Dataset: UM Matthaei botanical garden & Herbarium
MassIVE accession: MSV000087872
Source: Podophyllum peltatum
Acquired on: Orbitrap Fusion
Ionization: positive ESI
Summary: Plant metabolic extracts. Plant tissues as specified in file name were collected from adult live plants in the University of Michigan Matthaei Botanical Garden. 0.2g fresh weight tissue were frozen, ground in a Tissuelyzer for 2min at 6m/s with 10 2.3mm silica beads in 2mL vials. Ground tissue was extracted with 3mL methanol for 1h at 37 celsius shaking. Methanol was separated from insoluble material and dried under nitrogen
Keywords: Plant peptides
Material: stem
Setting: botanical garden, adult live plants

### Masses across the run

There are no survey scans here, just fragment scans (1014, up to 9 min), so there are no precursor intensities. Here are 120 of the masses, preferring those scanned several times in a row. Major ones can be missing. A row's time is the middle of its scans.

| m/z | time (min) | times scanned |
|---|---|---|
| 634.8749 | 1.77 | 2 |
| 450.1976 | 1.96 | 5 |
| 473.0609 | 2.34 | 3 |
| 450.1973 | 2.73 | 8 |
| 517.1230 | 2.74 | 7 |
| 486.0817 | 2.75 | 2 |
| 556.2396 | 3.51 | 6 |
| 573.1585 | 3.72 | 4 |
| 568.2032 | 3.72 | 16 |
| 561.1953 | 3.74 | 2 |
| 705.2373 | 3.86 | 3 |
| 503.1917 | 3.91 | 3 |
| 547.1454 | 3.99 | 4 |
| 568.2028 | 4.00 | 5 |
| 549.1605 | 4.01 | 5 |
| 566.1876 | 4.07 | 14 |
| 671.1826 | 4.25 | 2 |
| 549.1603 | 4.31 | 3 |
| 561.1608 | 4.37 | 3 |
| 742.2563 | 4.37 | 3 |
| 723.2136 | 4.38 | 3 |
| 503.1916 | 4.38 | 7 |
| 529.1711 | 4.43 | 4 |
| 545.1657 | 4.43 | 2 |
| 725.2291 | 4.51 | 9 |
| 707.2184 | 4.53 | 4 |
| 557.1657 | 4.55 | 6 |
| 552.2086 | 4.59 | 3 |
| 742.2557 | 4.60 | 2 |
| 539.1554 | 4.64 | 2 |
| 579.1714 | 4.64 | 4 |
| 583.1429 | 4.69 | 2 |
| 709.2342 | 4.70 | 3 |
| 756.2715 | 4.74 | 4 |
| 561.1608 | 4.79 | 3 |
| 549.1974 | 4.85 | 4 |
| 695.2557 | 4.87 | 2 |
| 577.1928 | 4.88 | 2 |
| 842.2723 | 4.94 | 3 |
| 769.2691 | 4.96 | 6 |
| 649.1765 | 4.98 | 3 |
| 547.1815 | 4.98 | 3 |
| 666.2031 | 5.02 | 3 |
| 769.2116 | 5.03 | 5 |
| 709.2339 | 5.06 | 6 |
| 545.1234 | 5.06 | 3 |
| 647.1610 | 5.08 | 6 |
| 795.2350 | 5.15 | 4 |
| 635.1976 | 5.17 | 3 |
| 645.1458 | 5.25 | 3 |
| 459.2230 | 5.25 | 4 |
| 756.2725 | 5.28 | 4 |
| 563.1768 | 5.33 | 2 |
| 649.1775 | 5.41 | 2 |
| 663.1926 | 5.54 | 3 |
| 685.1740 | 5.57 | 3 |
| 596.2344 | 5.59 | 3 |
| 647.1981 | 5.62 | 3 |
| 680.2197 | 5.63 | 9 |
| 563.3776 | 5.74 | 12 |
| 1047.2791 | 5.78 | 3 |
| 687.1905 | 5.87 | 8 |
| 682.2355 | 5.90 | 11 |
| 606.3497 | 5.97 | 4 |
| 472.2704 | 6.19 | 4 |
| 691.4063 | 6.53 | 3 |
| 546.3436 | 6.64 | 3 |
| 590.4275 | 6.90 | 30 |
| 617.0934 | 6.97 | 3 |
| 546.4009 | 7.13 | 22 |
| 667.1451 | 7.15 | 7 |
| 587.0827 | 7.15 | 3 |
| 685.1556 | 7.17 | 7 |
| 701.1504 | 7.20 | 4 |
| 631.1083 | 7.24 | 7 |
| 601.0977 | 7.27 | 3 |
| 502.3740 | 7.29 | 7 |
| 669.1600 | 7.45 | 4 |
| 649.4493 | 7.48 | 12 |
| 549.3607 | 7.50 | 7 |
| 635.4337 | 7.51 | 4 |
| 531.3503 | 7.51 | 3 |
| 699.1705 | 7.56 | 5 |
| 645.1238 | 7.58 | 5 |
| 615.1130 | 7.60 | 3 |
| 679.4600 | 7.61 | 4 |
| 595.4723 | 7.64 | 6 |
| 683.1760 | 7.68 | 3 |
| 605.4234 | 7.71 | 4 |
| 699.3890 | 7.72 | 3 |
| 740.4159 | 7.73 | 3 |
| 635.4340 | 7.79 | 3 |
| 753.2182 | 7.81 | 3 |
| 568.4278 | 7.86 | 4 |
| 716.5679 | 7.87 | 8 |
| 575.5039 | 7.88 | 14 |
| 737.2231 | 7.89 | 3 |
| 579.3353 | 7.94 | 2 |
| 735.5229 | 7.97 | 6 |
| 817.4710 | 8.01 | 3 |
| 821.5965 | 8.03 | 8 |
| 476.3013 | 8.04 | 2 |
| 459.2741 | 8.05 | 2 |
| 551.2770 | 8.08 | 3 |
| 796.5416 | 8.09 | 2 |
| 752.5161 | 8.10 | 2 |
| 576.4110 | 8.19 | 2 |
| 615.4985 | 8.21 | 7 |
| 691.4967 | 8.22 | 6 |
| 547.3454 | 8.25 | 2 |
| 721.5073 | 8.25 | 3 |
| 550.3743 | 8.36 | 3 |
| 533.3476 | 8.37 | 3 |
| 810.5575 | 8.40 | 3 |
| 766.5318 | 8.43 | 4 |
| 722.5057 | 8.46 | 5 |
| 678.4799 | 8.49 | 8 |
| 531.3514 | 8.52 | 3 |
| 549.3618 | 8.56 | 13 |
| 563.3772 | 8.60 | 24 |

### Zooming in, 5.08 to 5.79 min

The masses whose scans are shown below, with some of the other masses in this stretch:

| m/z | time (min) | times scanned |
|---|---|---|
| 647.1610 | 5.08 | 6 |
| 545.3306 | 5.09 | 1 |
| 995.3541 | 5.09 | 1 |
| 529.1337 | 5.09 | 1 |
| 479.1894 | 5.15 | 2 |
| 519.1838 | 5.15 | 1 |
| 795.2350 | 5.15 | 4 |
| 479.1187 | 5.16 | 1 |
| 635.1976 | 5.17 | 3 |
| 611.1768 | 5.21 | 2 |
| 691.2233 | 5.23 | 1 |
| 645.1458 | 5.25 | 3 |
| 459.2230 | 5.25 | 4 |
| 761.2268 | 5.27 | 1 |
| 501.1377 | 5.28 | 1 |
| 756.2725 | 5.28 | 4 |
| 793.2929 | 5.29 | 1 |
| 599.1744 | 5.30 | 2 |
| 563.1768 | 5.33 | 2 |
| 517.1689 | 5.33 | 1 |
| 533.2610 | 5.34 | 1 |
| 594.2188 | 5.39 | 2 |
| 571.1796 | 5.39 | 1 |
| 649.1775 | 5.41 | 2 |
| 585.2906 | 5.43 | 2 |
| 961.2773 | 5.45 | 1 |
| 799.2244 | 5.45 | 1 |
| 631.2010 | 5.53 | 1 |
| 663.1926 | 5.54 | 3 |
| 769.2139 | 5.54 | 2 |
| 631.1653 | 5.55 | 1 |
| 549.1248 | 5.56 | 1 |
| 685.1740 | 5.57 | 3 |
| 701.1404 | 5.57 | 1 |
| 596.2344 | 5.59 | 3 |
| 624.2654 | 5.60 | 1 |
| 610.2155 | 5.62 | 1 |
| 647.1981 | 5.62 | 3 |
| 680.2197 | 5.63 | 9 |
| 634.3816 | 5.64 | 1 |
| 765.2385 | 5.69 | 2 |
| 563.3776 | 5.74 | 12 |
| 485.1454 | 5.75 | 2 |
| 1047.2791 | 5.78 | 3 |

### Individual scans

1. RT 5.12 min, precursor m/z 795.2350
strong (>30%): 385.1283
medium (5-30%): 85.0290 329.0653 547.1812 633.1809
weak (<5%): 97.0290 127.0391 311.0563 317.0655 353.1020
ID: Likely formula C36H42O20 ([M+H]+, ion C36H43O20+). Confidence 0.93.
Fragment ions: 633.1809 C30H33O15+ | 547.1812 C27H31O12+ | 385.1283 C21H21O7+ | 329.0653 C17H13O7+ | 85.0290 C4H5O2+

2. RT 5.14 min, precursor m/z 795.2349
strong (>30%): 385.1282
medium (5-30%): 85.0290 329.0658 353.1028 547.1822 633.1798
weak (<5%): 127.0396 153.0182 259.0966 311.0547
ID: Likely formula C36H42O20 ([M+H]+, ion C36H43O20+). Confidence 0.92.
Fragment ions: 633.1798 C30H33O15+ | 547.1822 C27H31O12+ | 385.1282 C21H21O7+ | 353.1028 C20H17O6+ | 329.0658 C17H13O7+ | 153.0182 C7H5O4+ | 127.0396 C6H7O3+ | 85.0290 C4H5O2+

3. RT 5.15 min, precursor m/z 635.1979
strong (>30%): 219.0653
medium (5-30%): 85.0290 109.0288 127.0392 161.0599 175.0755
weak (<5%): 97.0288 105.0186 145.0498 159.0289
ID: The ion is C30H35O15+. Confidence 0.94.
Fragment ions: 219.0653 C12H11O4+ | 175.0755 C11H11O2+ | 161.0599 C10H9O2+ | 159.0289 C6H7O5+ | 145.0498 C6H9O4+ | 127.0392 C6H7O3+ | 109.0288 C6H5O2+ | 85.0290 C4H5O2+

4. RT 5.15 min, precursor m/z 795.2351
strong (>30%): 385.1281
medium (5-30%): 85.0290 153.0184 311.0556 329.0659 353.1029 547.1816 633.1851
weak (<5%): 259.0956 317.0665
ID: Likely formula C36H42O20 ([M+H]+, ion C36H43O20+). Confidence 0.92.
Fragment ions: 547.1816 C27H31O12+ | 385.1281 C21H21O7+ | 353.1029 C20H17O6+ | 329.0659 C17H13O7+ | 317.0665 C16H13O7+ | 311.0556 C17H11O6+ | 259.0956 C15H15O4+ | 153.0184 C7H5O4+ | 85.0290 C4H5O2+

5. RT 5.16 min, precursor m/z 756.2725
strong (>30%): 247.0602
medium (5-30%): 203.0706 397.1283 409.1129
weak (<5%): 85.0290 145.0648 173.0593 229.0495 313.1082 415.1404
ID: Tentative formulas, best first: C34H46NO18+ 0.66. Top candidate: [M+NH4]+ of C34H42O18. Under C34H46NO18+: assigned ions: 409.1129 C19H21O10+, 397.1283 C22H21O7+, 247.0602 C13H11O5+, 203.0706 C12H11O3+.

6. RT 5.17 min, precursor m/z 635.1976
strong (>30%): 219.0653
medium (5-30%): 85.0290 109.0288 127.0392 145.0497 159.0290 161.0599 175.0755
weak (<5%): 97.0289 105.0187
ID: The ion is C30H35O15+. Confidence 0.94.
Fragment ions: 219.0653 C12H11O4+ | 175.0755 C11H11O2+ | 161.0599 C10H9O2+ | 159.0290 C6H7O5+ | 145.0497 C6H9O4+ | 127.0392 C6H7O3+ | 109.0288 C6H5O2+ | 105.0187 C3H5O4+ | 85.0290 C4H5O2+

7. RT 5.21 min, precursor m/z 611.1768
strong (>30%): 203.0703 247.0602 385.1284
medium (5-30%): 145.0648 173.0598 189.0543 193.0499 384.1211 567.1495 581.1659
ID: Ion formula probably C31H31O13+. Confidence 0.51.
Fragment ions: 581.1659 C30H29O12+ (CH2O lost) | 567.1495 C29H27O12+ (C2H4O lost) | 385.1284 C21H21O7+ | 384.1211 C21H20O7+• | 247.0602 C13H11O5+ | 203.0703 C12H11O3+ | 193.0499 C10H9O4+ | 189.0543 C11H9O3+ | 173.0598 C11H9O2+ | 145.0648 C10H9O+

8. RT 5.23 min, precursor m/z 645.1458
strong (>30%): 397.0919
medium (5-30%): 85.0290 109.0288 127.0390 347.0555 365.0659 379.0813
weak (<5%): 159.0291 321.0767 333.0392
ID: Likely formula C30H28O16 ([M+H]+, ion C30H29O16+). Confidence 0.86.
Fragment ions: 397.0919 C21H17O8+ | 379.0813 C21H15O7+ | 365.0659 C20H13O7+ | 347.0555 C20H11O6+ | 159.0291 C6H7O5+ | 127.0390 C6H7O3+ | 109.0288 C6H5O2+ | 85.0290 C4H5O2+

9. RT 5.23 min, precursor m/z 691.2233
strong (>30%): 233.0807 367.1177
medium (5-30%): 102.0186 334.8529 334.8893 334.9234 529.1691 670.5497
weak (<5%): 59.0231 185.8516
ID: Ion formula probably C33H39O16+. Confidence 0.64.
Fragment ions: 529.1691 C27H29O11+ | 367.1177 C21H19O6+ | 233.0807 C13H13O4+

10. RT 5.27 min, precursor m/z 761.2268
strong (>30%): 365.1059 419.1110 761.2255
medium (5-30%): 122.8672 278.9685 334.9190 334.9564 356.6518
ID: Ion formula probably C34H42NaO18+. Confidence 0.83.
Fragment ions: 761.2255 C34H42NaO18+ (precursor) | 365.1059 C12H22NaO11+
Candidates for C34H42O18 [M+Na]+, with the chance of each: Picropodophyllin-4-O-, COc1cc(C2c3cc4c(cc3C(OC3OC(COC5OC(CO)C(O)C(O)C5O)C(O)C(O)C3O)C3COC(=O)C23)OCO4)cc(OC)c1OC: 0.46 | something else: 0.54

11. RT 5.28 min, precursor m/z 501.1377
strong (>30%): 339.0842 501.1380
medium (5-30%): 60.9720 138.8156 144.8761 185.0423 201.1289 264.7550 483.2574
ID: Ion formula probably C23H26NaO11+. Confidence 0.82.
Fragment ions: 501.1380 C23H26NaO11+ (precursor) | 339.0842 C17H16NaO6+ | 185.0423 C6H10NaO5+
Candidates for C23H26O11 [M+Na]+, with the chance of each: COc1cc(C2Cc3cccc(O)c3C(=O)O2)cc(OC)c1OC1OC(CO)C(O)C(O)C1O: 0.11 | COc1cc(C2Cc3cccc(OC4OC(CO)C(O)C(O)C4O)c3C(=O)O2)cc(OC)c1O: 0.05 | COc1cc(OC2OC(CO)C(O)C(O)C2O)cc(C(=O)C(=O)c2ccc(OC)c(OC)c2)c1: 0.03 | COc1c(C)c(OC2OC(CO)C(O)C(O)C2O)cc2c1C(=O)CC(c1ccc(O)c(O)c1)O2: 0.03 | something else: 0.78

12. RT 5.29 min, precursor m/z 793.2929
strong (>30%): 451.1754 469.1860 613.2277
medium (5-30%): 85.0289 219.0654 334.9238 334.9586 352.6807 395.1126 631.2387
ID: Ion formula probably C38H49O18+. Confidence 0.63.
Fragment ions: 631.2387 C32H39O13+ | 613.2277 C32H37O12+ | 469.1860 C26H29O8+ | 451.1754 C26H27O7+ | 395.1126 C22H19O7+ | 219.0654 C12H11O4+ | 85.0289 C4H5O2+

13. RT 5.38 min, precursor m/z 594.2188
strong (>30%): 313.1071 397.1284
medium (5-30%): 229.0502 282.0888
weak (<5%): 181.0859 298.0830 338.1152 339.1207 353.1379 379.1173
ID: Likely formula C28H32O13 ([M+NH4]+, ion C28H36NO13+). Confidence 1.00.
Fragment ions: 397.1284 C22H21O7+ | 313.1071 C18H17O5+ | 282.0888 C17H14O4+• | 229.0502 C13H9O4+
Candidates for C28H32O13 [M+NH4]+, with the chance of each: beta-Peltatin-5-o-glucopyranoside, COc1cc(C2c3cc4c(c(OC5OC(CO)C(O)C(O)C5O)c3CC3COC(=O)C32)OCO4)cc(OC)c1OC: 0.28 | Podophyllotoxin, glucoside, COc1cc(C2c3cc4c(cc3C(OC3OC(CO)C(O)C(O)C3O)C3COC(=O)C23)OCO4)cc(OC)c1OC: 0.10 | something else: 0.62

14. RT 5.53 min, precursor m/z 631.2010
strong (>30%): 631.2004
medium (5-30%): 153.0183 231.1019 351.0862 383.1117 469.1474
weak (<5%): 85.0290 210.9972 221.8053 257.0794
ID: Likely formula C31H34O14 ([M+H]+, ion C31H35O14+). A better scan would help confirm this. Confidence 0.70.
Fragment ions: 631.2004 C31H35O14+ (precursor) | 469.1474 C25H25O9+ | 383.1117 C21H19O7+ | 351.0862 C20H15O6+ | 231.1019 C14H15O3+ | 153.0183 C7H5O4+ | 85.0290 C4H5O2+

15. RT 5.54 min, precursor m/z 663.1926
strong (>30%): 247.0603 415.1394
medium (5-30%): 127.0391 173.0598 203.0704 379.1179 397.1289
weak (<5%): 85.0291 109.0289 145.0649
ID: Likely formula C31H34O16 ([M+H]+, ion C31H35O16+). Confidence 0.96. Likely class: Lignan glycosides.
Fragment ions: 415.1394 C22H23O8+ | 397.1289 C22H21O7+ | 379.1179 C22H19O6+ | 247.0603 C13H11O5+ | 203.0704 C12H11O3+ | 173.0598 C11H9O2+ | 127.0391 C6H7O3+ | 109.0289 C6H5O2+ | 85.0291 C4H5O2+
Candidates for C31H34O16 [M+H]+, with the chance of each: COc1cc(C2c3cc4c(c(OC5OC(COC(=O)CC(=O)O)C(O)C(O)C5O)c3CC3COC(=O)C32)OCO4)cc(OC)c1OC (in silico): 0.11 | something else: 0.89

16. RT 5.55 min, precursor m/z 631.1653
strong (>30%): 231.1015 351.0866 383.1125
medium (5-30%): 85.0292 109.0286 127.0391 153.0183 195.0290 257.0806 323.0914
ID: Ion formula probably C30H31O15+. Confidence 0.62.
Fragment ions: 383.1125 C21H19O7+ | 351.0866 C20H15O6+ | 323.0914 C19H15O5+ | 257.0806 C15H13O4+ | 231.1015 C14H15O3+ | 195.0290 C9H7O5+ | 153.0183 C7H5O4+ | 127.0391 C6H7O3+ | 109.0286 C6H5O2+ | 85.0292 C4H5O2+

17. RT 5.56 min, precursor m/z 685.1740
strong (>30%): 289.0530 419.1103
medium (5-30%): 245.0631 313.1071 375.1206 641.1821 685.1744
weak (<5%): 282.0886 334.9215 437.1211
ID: Appears at about the same time as scan 15, and the two masses fit one molecule, C31H34O16, as [M+H]+ there and [M+Na]+ here. So this ion is probably C31H34NaO16+.
Fragment ions: 685.1744 C31H34NaO16+ (precursor) | 641.1821 C30H34NaO14+ (CO2 lost) | 437.1211 C22H22NaO8+ | 419.1103 C22H20NaO7+ | 375.1206 C21H20NaO5+ | 313.1071 C18H17O5+ | 289.0530 C9H14NaO9+ | 245.0631 C8H14NaO7+
Candidates for C31H34O16 [M+Na]+, with the chance of each: COc1cc(C2c3cc4c(cc3C(OC3OC(COC(=O)CC(=O)O)C(O)C(O)C3O)C3COC(=O)C23)OCO4)cc(OC)c1OC (in silico): 0.16 | something else: 0.84

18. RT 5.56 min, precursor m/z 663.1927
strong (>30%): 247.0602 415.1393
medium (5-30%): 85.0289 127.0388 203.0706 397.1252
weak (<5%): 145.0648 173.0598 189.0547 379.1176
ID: Likely formula C31H34O16 ([M+H]+, ion C31H35O16+). Confidence 0.96. Likely class: Lignan glycosides.
Fragment ions: 415.1393 C22H23O8+ | 379.1176 C22H19O6+ | 247.0602 C13H11O5+ | 203.0706 C12H11O3+ | 189.0547 C11H9O3+ | 173.0598 C11H9O2+ | 127.0388 C6H7O3+ | 85.0289 C4H5O2+
Candidates for C31H34O16 [M+H]+, with the chance of each: COc1cc(C2c3cc4c(c(OC5OC(COC(=O)CC(=O)O)C(O)C(O)C5O)c3CC3COC(=O)C32)OCO4)cc(OC)c1OC (in silico): 0.11 | something else: 0.89

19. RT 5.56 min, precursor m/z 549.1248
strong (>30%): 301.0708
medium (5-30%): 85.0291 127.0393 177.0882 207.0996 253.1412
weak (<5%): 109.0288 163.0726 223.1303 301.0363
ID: Likely formula C25H24O14 ([M+H]+, ion C25H25O14+). Confidence 0.96.
Fragment ions: 301.0708 C16H13O6+ | 127.0393 C6H7O3+ | 109.0288 C6H5O2+ | 85.0291 C4H5O2+

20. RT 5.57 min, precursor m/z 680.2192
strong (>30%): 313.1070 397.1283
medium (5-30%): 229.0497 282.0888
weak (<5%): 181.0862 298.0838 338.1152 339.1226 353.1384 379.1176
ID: Likely formula C31H34O16 ([M+NH4]+, ion C31H38NO16+). Confidence 0.95. Likely class: Lignan lactones.
Fragment ions: 397.1283 C22H21O7+ | 313.1070 C18H17O5+ | 282.0888 C17H14O4+• | 229.0497 C13H9O4+
Candidates for C31H34O16 [M+NH4]+, with the chance of each: COc1cc(C2c3cc4c(cc3C(OC3OC(COC(=O)CC(=O)O)C(O)C(O)C3O)C3COC(=O)C23)OCO4)cc(OC)c1OC (in silico): 0.18 | something else: 0.82

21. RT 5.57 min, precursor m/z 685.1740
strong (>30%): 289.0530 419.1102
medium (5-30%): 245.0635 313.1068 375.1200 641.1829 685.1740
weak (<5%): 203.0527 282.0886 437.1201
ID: Elutes with scan 15, and together they fit one molecule, C31H34O16, as [M+H]+ there and [M+Na]+ here. The ion is then C31H34NaO16+.
Fragment ions: 685.1740 C31H34NaO16+ (precursor) | 641.1829 C30H34NaO14+ (CO2 lost) | 419.1102 C22H20NaO7+ | 375.1200 C21H20NaO5+ | 313.1068 C18H17O5+ | 289.0530 C9H14NaO9+ | 245.0635 C8H14NaO7+
Candidates for C31H34O16 [M+Na]+, with the chance of each: COc1cc(C2c3cc4c(cc3C(OC3OC(COC(=O)CC(=O)O)C(O)C(O)C3O)C3COC(=O)C23)OCO4)cc(OC)c1OC (in silico): 0.16 | something else: 0.84

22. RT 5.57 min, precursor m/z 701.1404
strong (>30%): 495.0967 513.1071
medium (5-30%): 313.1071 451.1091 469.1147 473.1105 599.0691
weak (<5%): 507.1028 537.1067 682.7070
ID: Tentative formulas, best first: C23H34NaO23+ 0.08.

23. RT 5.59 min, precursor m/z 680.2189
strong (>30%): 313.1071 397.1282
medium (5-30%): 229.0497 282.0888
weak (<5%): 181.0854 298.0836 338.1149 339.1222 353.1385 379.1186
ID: Likely formula C31H34O16 ([M+NH4]+, ion C31H38NO16+). Confidence 0.95. Likely class: Lignan lactones.
Fragment ions: 397.1282 C22H21O7+ | 313.1071 C18H17O5+ | 282.0888 C17H14O4+• | 229.0497 C13H9O4+
Candidates for C31H34O16 [M+NH4]+, with the chance of each: COc1cc(C2c3cc4c(cc3C(OC3OC(COC(=O)CC(=O)O)C(O)C(O)C3O)C3COC(=O)C23)OCO4)cc(OC)c1OC (in silico): 0.18 | something else: 0.82

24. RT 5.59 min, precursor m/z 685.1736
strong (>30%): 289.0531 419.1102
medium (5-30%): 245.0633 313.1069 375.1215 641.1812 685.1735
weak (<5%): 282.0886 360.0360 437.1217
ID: Comes out with scan 15, and the two masses fit one molecule, C31H34O16, as [M+H]+ there and [M+Na]+ here. The ion is then C31H34NaO16+.
Fragment ions: 685.1735 C31H34NaO16+ (precursor) | 419.1102 C22H20NaO7+ | 313.1069 C18H17O5+ | 289.0531 C9H14NaO9+ | 245.0633 C8H14NaO7+
Candidates for C31H34O16 [M+Na]+, with the chance of each: COc1cc(C2c3cc4c(cc3C(OC3OC(COC(=O)CC(=O)O)C(O)C(O)C3O)C3COC(=O)C23)OCO4)cc(OC)c1OC (in silico): 0.16 | something else: 0.84

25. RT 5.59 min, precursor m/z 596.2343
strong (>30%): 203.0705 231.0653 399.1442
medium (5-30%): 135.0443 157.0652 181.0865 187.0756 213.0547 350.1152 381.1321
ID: Likely formula C28H34O13 ([M+NH4]+, ion C28H38NO13+). Confidence 1.00. Likely class: Lignan glycosides.
Fragment ions: 399.1442 C22H23O7+ | 231.0653 C13H11O4+ | 213.0547 C13H9O3+ | 203.0705 C12H11O3+ | 187.0756 C12H11O2+ | 181.0865 C10H13O3+ | 157.0652 C11H9O+ | 135.0443 C8H7O2+
Candidates for C28H34O13 [M+NH4]+, with the chance of each: Podorhizol beta-glucoside, COc1cc(C(OC2OC(CO)C(O)C(O)C2O)C2C(=O)OCC2Cc2ccc3c(c2)OCO3)cc(OC)c1OC: 0.44 | COc1cc(C2c3cc4c(cc3CC(CO)C2C(=O)OC2OC(CO)C(O)C(O)C2O)OCO4)cc(OC)c1OC: 0.05 | something else: 0.51

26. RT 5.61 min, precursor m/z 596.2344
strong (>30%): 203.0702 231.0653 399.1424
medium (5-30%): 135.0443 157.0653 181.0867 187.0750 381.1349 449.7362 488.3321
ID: Likely formula C28H34O13 ([M+NH4]+, ion C28H38NO13+). Confidence 0.99.
Fragment ions: 399.1424 C22H23O7+ | 231.0653 C13H11O4+ | 203.0702 C12H11O3+ | 187.0750 C12H11O2+ | 181.0867 C10H13O3+ | 157.0653 C11H9O+ | 135.0443 C8H7O2+
Candidates for C28H34O13 [M+NH4]+, with the chance of each: Podorhizol beta-glucoside, COc1cc(C(OC2OC(CO)C(O)C(O)C2O)C2C(=O)OCC2Cc2ccc3c(c2)OCO3)cc(OC)c1OC: 0.44 | COc1cc(C2c3cc4c(cc3CC(CO)C2C(=O)OC2OC(CO)C(O)C(O)C2O)OCO4)cc(OC)c1OC: 0.05 | something else: 0.51

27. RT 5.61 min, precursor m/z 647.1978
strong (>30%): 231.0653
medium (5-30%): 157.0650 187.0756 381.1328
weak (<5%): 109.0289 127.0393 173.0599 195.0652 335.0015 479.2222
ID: Likely formula C31H34O15 ([M+H]+, ion C31H35O15+). Confidence 0.82.
Fragment ions: 381.1328 C22H21O6+ | 231.0653 C13H11O4+ | 187.0756 C12H11O2+ | 157.0650 C11H9O+ | 127.0393 C6H7O3+ | 109.0289 C6H5O2+

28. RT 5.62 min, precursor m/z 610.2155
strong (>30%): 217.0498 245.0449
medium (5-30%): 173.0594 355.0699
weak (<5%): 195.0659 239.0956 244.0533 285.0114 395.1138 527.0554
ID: Tentative formulas, best first: C32H33N3NaO8+ 0.11.

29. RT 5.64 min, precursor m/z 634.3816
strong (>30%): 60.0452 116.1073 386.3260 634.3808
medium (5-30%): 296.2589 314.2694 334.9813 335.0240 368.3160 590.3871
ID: By mass alone: 116.1073 C6H14NO+, 60.0452 C2H6NO+.

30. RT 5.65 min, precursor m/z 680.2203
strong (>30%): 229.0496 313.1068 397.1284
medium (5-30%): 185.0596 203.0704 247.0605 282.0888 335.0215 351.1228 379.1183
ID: Likely formula C31H34O16 ([M+NH4]+, ion C31H38NO16+). Confidence 0.91. Likely class: Lignan lactones.
Fragment ions: 397.1284 C22H21O7+ | 379.1183 C22H19O6+ | 351.1228 C21H19O5+ | 313.1068 C18H17O5+ | 247.0605 C13H11O5+ | 229.0496 C13H9O4+ | 203.0704 C12H11O3+ | 185.0596 C12H9O2+
Candidates for C31H34O16 [M+NH4]+, with the chance of each: COc1cc(C2c3cc4c(cc3C(OC3OC(COC(=O)CC(=O)O)C(O)C(O)C3O)C3COC(=O)C23)OCO4)cc(OC)c1OC (in silico): 0.18 | something else: 0.82

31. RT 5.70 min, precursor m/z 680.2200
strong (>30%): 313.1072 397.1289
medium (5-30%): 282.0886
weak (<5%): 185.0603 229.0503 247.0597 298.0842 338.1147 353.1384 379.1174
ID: Likely formula C31H34O16 ([M+NH4]+, ion C31H38NO16+). Confidence 0.95. Likely class: Lignan lactones.
Fragment ions: 397.1289 C22H21O7+ | 313.1072 C18H17O5+ | 282.0886 C17H14O4+•
Candidates for C31H34O16 [M+NH4]+, with the chance of each: COc1cc(C2c3cc4c(cc3C(OC3OC(COC(=O)CC(=O)O)C(O)C(O)C3O)C3COC(=O)C23)OCO4)cc(OC)c1OC (in silico): 0.18 | something else: 0.82

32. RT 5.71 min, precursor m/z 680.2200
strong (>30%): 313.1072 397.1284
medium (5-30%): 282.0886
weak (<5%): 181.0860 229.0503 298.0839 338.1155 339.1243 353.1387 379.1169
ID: Likely formula C31H34O16 ([M+NH4]+, ion C31H38NO16+). Confidence 0.95. Likely class: Lignan lactones.
Fragment ions: 397.1284 C22H21O7+ | 353.1387 C21H21O5+ | 313.1072 C18H17O5+ | 282.0886 C17H14O4+• | 229.0503 C13H9O4+
Candidates for C31H34O16 [M+NH4]+, with the chance of each: COc1cc(C2c3cc4c(cc3C(OC3OC(COC(=O)CC(=O)O)C(O)C(O)C3O)C3COC(=O)C23)OCO4)cc(OC)c1OC (in silico): 0.18 | something else: 0.82

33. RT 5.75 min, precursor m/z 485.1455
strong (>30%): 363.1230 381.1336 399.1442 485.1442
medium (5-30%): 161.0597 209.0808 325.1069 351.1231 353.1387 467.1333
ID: Losses from the precursor: C3H2O3 to 399.1442. Tentative formulas, best first: C25H25O10+ 0.85; C26H21N4O6+ 0.13. Under C25H25O10+: peaks explained: 467.1333 C25H23O9+, 399.1442 C22H23O7+, 381.1336 C22H21O6+, 363.1230 C22H19O5+, 353.1387 C21H21O5+, 351.1231 C21H19O5+, 325.1069 C19H17O5+, 209.0808 C11H13O4+, 161.0597 C10H9O2+.

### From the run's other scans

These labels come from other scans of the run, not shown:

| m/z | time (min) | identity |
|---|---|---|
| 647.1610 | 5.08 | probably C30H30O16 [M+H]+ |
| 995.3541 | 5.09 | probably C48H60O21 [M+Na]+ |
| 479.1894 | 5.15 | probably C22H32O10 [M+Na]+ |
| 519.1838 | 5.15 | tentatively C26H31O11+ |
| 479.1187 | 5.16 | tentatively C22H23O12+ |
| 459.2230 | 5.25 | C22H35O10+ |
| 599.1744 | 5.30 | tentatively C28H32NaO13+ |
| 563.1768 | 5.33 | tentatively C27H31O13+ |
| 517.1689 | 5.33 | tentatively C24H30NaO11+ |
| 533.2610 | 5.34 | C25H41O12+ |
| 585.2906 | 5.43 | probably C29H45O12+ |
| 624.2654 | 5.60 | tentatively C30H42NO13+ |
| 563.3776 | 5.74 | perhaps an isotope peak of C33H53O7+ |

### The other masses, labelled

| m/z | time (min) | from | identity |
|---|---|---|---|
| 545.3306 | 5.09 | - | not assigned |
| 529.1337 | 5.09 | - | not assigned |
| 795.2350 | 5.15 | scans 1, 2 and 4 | probably C36H42O20 [M+H]+ |
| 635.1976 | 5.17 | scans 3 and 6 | C30H35O15+ |
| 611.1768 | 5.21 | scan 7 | tentatively C31H31O13+ |
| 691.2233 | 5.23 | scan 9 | tentatively C33H39O16+ |
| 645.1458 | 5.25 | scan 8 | probably C30H28O16 [M+H]+ |
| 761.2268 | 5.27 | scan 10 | tentatively C34H42NaO18+ |
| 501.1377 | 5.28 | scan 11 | tentatively C23H26NaO11+ |
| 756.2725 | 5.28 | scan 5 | not assigned |
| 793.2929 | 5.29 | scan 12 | tentatively C38H49O18+ |
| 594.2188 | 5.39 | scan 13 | probably C28H32O13 [M+NH4]+ |
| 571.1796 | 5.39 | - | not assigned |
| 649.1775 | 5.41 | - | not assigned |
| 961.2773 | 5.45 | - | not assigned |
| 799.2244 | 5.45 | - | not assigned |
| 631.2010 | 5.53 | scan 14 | probably C31H34O14 [M+H]+ |
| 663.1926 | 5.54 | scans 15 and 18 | probably C31H34O16 [M+H]+ |
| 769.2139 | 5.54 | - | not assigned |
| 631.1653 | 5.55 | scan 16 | tentatively C30H31O15+ |
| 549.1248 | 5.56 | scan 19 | probably C25H24O14 [M+H]+ |
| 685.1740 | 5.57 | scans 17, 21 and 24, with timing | probably [M+Na]+ of the molecule that gives 663.1926 (C31H34O16) |
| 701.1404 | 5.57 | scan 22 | not assigned |
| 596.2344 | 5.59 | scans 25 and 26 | probably C28H34O13 [M+NH4]+ |
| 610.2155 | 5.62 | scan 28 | not assigned |
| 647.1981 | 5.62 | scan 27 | probably C31H34O15 [M+H]+ |
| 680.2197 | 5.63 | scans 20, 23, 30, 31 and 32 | probably C31H34O16 [M+NH4]+ |
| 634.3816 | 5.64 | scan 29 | not assigned |
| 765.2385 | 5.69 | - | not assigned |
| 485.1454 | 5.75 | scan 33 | not assigned |
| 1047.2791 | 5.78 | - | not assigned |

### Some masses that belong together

- At 5.54 min, 2 masses probably come from one molecule, C31H34O16: 663.1926 [M+H]+ and 685.1740 [M+Na]+.